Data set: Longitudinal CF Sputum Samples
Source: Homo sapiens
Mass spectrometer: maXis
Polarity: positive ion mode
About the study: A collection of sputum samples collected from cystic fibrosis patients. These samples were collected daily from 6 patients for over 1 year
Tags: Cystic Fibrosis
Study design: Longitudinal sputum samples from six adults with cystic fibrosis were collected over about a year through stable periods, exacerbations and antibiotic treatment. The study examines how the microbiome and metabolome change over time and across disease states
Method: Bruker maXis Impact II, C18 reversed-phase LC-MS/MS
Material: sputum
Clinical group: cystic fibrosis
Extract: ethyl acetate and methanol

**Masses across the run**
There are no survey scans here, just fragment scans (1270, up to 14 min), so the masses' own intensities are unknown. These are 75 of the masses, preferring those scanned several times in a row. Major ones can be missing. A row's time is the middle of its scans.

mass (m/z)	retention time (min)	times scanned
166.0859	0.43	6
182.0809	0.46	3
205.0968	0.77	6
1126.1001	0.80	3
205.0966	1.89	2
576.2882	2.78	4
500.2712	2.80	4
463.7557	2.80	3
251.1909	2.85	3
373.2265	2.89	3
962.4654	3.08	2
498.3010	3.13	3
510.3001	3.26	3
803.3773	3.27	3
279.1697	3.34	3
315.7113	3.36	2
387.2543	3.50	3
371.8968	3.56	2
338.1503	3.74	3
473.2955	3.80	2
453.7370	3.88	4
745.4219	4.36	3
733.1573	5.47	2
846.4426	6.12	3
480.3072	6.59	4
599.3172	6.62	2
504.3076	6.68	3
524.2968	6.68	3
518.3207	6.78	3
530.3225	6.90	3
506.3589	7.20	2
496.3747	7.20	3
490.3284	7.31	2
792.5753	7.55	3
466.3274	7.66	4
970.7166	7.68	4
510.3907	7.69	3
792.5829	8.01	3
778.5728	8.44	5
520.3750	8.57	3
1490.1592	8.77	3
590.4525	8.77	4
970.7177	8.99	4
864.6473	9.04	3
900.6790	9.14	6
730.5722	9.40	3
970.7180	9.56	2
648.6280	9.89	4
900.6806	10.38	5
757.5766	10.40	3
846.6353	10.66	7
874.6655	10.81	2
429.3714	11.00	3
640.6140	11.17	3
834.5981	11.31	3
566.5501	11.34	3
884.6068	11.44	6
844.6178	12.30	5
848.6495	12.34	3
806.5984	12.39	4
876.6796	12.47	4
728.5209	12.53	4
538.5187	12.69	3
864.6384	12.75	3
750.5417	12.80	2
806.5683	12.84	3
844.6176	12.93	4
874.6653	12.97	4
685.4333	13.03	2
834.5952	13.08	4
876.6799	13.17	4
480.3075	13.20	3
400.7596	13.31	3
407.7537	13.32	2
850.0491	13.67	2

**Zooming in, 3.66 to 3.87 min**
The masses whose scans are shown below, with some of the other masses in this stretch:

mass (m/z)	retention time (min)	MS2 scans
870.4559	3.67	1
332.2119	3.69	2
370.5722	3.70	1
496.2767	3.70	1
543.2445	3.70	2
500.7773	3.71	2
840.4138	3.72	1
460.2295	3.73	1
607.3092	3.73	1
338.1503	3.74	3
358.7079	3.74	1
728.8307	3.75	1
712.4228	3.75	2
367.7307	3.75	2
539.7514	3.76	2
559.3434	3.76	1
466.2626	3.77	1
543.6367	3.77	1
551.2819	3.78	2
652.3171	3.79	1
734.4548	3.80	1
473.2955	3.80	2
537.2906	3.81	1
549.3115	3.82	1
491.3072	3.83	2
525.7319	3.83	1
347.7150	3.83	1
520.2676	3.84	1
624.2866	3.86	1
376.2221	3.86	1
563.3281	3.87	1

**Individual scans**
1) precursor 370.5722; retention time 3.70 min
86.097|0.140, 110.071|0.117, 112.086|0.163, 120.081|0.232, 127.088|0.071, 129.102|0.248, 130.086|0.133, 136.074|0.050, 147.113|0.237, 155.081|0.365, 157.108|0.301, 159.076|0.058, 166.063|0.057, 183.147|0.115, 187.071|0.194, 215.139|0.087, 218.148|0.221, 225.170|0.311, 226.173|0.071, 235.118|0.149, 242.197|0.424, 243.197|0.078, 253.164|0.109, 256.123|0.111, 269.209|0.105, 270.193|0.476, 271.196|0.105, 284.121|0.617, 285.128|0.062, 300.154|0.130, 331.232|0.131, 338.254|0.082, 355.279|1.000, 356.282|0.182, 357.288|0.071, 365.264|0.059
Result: By mass alone: 159.076 C6H11N2O3+, 155.081 C7H11N2O2+, 147.113 C6H15N2O2+, 130.086 C6H12NO2+, 129.102 C6H13N2O+, 120.081 C8H10N+, 112.086 C5H10N3+, 110.071 C5H8N3+, 86.097 C5H12N+. Formula: undetermined. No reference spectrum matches.

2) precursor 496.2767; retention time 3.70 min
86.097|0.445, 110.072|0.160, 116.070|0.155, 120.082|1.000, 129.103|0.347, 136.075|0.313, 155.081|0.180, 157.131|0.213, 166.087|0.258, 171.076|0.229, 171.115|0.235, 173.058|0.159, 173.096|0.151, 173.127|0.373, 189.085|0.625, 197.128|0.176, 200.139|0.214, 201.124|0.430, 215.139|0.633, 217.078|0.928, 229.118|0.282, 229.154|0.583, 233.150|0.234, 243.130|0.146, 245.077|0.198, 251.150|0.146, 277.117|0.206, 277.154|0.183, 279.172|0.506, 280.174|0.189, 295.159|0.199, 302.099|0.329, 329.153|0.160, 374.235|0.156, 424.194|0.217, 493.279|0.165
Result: By mass alone: 171.076 C7H11N2O3+, 166.087 C9H12NO2+, 136.075 C8H10NO+, 116.070 C5H10NO2+. Formula: undetermined. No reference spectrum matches.

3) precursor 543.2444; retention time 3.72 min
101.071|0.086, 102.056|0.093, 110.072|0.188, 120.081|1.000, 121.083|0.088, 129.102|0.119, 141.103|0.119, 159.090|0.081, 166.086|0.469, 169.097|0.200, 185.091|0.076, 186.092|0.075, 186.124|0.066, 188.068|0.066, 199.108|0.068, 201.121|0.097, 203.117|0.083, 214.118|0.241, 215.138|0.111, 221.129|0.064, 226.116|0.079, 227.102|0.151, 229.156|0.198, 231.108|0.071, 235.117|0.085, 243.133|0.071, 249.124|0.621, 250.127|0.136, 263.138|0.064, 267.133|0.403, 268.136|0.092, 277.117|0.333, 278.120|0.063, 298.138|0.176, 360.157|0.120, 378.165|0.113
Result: Likely formula C27H34N4O8 ([M+H]+, ion C27H35N4O8+).
Peaks: 101.071 C4H9N2O+; 102.056 C4H8NO2+; 120.081 C8H10N+; 129.102 C6H13N2O+; 141.103 C7H13N2O+; 166.086 C9H12NO2+; 169.097 C8H13N2O2+; 185.091 C8H13N2O3+; 186.124 C8H16N3O2+; 203.117 C12H15N2O+; 214.118 C9H16N3O3+; 215.138 C10H19N2O3+; 221.129 C12H17N2O2+; 227.102 C10H15N2O4+; 229.156 C14H19N3+•; 231.108 C8H15N4O4+; 235.117 C10H19O6+; 243.133 C11H19N2O4+; 249.124 C13H17N2O3+; 263.138 C14H19N2O3+; 267.133 C13H19N2O4+; 277.117 C14H17N2O4+; 298.138 C13H20N3O5+; 378.165 C18H24N3O6+
Chance of each structure for C27H34N4O8 [M+H]+: 13% CC(O)C(NC(=O)C(CCC(=O)O)NC(=O)C(N)Cc1ccccc1)C(=O)NC(Cc1ccccc1)C(=O)O (in silico); 87% none of these

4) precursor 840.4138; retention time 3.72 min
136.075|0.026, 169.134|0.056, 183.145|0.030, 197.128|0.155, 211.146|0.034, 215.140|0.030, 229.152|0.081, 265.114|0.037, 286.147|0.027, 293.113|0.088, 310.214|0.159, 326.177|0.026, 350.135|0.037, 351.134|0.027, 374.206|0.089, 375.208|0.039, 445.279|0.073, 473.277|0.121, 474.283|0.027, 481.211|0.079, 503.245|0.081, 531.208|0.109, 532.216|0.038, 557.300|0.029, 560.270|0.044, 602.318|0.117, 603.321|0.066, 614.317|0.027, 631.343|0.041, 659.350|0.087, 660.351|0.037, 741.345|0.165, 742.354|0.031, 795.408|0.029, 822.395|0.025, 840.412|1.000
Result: Best ion formula, uncertain: C41H58N7O12+.
Peaks: 136.075 C8H10NO+; 169.134 C9H17N2O+; 197.128 C10H17N2O2+; 215.140 C13H17N3+•; 265.114 C8H17N4O6+; 326.177 C9H24N7O6+; 374.206 C20H28N3O4+; 531.208 C25H31N4O9+; 741.345 C36H49N6O11+ loss of C5H9NO; 840.412 precursor

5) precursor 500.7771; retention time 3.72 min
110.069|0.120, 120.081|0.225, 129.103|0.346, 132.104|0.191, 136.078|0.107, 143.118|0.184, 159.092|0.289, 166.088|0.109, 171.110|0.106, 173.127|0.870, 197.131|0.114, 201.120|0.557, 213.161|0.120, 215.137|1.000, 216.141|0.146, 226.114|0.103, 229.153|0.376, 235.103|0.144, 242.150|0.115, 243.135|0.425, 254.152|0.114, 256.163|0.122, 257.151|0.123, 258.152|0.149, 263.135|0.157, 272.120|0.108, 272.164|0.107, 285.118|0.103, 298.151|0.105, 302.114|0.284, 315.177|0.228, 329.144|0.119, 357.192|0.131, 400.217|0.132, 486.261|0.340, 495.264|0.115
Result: By mass alone: 159.092 C10H11N2+, 143.118 C7H15N2O+. Formula: undetermined. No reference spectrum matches.

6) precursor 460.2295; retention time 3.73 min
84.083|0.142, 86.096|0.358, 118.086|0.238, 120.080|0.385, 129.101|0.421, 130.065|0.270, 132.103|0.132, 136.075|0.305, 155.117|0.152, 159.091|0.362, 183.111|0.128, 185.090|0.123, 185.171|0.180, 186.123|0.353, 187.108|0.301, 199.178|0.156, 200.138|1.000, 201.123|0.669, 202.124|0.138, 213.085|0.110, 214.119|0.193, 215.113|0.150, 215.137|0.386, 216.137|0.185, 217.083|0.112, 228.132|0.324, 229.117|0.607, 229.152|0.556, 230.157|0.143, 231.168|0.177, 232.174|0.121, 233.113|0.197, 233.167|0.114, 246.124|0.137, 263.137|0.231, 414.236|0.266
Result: By mass alone: 159.091 C10H11N2+, 136.075 C8H10NO+, 130.065 C9H8N+, 120.080 C8H10N+, 118.086 C5H12NO2+, 86.096 C5H12N+. Formula: undetermined. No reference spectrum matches.

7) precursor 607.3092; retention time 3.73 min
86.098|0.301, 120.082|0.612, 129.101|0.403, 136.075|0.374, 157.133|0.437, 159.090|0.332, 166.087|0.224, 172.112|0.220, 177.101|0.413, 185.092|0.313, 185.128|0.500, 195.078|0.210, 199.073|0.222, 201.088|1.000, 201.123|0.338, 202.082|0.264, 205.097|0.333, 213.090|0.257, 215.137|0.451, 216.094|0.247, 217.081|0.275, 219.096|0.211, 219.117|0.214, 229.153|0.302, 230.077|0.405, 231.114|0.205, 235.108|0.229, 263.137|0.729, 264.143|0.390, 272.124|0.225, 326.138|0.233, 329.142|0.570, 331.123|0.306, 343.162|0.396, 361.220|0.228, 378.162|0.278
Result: Best ion formula, uncertain: C28H43N6O9+. This scan alone may not settle the call.
Peaks: 136.075 C8H10NO+; 157.133 C8H17N2O+; 166.087 C9H12NO2+; 172.112 C12H14N+; 177.101 C10H13N2O+; 185.092 C8H13N2O3+; 185.128 C9H17N2O2+; 195.078 C12H9N3+•; 199.073 C11H9N3O+•; 201.088 C9H9N6+; 201.123 C9H17N2O3+; 202.082 C7H12N3O4+; 205.097 C11H13N2O2+; 213.090 C14H13O2+; 217.081 C8H13N2O5+; 219.117 C17H15+; 230.077 C8H12N3O5+; 235.108 C12H15N2O3+; 263.137 C12H17N5O2+•; 264.143 C11H22NO6+; 272.124 C11H18N3O5+; 326.138 C19H20NO4+

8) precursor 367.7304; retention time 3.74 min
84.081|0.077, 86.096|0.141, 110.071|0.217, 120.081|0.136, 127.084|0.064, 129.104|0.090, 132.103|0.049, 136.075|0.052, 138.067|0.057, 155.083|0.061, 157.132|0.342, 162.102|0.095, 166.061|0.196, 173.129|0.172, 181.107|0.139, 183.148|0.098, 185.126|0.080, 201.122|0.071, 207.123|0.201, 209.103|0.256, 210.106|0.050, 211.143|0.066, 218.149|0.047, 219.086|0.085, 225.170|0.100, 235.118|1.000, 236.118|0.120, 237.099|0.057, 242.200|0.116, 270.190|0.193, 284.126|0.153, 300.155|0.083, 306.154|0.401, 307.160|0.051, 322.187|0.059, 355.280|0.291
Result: By mass alone: 162.102 C9H12N3+, 120.081 C8H10N+, 110.071 C5H8N3+, 86.096 C5H12N+, 84.081 C5H10N+. Formula: undetermined. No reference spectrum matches.

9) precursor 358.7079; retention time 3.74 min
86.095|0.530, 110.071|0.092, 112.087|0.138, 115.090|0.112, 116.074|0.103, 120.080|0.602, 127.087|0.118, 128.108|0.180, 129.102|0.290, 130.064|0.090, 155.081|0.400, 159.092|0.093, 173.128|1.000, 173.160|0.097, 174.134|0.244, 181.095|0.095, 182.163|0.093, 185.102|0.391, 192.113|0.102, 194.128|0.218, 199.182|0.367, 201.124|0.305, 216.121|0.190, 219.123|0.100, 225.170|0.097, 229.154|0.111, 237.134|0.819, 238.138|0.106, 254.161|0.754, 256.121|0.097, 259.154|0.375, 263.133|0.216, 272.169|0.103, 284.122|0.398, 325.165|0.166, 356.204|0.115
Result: By mass alone: 155.081 C7H11N2O2+, 129.102 C6H13N2O+, 120.080 C8H10N+, 110.071 C5H8N3+. Formula: undetermined. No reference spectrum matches.

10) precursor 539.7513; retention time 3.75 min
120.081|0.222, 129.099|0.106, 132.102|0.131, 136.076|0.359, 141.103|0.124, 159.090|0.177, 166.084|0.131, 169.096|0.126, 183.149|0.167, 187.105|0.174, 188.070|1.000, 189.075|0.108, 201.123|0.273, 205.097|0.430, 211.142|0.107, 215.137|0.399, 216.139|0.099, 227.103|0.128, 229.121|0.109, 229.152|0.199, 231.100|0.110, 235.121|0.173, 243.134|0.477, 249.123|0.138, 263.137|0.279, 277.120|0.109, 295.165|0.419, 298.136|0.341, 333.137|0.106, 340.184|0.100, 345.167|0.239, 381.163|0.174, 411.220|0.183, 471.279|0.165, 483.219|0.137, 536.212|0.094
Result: By mass alone: 132.102 C6H14NO2+, 120.081 C8H10N+. Formula: undetermined. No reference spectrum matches.

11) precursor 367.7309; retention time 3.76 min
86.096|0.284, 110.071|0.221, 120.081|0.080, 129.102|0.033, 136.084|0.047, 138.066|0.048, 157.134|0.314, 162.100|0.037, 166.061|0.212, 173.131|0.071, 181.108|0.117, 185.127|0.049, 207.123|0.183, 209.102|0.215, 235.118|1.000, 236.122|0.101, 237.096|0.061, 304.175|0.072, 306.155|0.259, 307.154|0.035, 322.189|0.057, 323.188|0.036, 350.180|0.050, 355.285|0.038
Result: By mass alone: 157.134 C8H17N2O+, 120.081 C8H10N+, 110.071 C5H8N3+, 86.096 C5H12N+. Formula: undetermined. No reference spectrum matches.

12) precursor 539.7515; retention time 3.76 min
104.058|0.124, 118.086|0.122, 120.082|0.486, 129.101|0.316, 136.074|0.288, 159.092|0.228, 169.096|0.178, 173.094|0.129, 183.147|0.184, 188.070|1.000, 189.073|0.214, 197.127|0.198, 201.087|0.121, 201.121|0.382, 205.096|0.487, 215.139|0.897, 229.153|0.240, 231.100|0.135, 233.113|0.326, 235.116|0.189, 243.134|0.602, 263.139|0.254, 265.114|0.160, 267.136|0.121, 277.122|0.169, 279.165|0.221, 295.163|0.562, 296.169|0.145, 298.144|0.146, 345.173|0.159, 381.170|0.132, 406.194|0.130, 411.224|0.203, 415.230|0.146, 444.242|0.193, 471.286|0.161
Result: By mass alone: 159.092 C10H11N2+, 118.086 C5H12NO2+. Formula: undetermined. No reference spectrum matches.

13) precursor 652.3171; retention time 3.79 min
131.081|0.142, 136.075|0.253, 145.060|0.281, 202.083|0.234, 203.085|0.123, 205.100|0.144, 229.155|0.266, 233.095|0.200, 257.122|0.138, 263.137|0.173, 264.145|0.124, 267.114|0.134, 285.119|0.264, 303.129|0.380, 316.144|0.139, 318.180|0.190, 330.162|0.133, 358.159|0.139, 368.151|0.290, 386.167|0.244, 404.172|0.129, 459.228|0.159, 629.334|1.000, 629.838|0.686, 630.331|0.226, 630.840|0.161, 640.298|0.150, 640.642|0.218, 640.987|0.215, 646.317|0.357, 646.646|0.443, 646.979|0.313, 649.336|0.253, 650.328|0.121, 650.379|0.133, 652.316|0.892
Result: By mass alone: 145.060 C5H9N2O3+, 131.081 C5H11N2O2+. Formula: undetermined. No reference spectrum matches.

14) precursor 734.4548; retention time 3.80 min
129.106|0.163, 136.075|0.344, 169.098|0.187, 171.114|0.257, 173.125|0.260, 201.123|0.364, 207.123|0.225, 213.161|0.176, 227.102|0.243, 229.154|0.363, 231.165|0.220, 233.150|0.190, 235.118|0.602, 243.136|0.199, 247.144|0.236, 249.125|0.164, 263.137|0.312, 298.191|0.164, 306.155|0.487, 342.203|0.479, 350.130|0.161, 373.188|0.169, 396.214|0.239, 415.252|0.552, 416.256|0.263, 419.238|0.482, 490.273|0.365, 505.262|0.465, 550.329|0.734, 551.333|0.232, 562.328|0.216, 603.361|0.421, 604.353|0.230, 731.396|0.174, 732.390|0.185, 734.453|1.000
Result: Candidate ion formulas, none certain: C37H65N3NaO10+ 0.61. If right, neutral C37H65N3O10, [M+Na]+. Assuming C37H65N3NaO10+: assigned ions: 604.353 C30H51N3NaO8+, 603.361 C31H52N2NaO8+, 562.328 C24H49N3NaO10+, 550.329 C23H49N3NaO10+, 415.252 C18H39O10+, 306.155 C13H24NO7+, 298.191 C18H24N3O+, 263.137 C12H20N2NaO3+, 249.125 C16H18NaO+, 247.144 C14H19N2O2+, 243.136 C14H20NaO2+, 235.118 C10H19O6+, 229.154 C11H21N2O3+, 227.102 C10H15N2O4+, 201.123 C9H17N2O3+, 136.075 C8H10NO+. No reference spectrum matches.

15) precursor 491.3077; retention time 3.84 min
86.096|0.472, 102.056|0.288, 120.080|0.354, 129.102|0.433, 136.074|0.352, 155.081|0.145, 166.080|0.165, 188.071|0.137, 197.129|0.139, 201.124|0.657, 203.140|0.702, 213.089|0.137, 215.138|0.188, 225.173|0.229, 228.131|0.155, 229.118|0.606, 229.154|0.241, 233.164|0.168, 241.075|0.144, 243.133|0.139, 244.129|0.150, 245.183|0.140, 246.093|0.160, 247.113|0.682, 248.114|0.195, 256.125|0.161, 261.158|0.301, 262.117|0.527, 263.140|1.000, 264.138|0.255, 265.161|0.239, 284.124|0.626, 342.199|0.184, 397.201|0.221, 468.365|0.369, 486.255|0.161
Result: By mass alone: 155.081 C7H11N2O2+, 129.102 C6H13N2O+, 120.080 C8H10N+, 86.096 C5H12N+. Formula: undetermined. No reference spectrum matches.

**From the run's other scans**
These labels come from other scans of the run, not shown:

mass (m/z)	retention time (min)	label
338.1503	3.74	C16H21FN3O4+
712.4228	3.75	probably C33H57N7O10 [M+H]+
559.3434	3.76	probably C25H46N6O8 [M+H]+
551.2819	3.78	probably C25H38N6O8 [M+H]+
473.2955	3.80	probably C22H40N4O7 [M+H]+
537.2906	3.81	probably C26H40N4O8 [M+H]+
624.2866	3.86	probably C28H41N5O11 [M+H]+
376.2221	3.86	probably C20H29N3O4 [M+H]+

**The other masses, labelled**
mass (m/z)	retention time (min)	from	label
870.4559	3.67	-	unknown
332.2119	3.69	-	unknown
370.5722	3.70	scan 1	unknown
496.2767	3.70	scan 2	unknown
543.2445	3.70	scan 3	probably C27H34N4O8 [M+H]+
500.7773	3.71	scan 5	unknown
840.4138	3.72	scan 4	tentatively C41H58N7O12+
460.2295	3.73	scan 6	unknown
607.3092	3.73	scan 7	tentatively C28H43N6O9+
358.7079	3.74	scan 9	unknown
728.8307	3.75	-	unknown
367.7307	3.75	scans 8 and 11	unknown
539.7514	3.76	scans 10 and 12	unknown
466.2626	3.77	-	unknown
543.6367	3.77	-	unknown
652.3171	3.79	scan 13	unknown
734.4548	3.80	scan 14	unknown
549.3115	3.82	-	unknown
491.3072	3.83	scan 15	unknown
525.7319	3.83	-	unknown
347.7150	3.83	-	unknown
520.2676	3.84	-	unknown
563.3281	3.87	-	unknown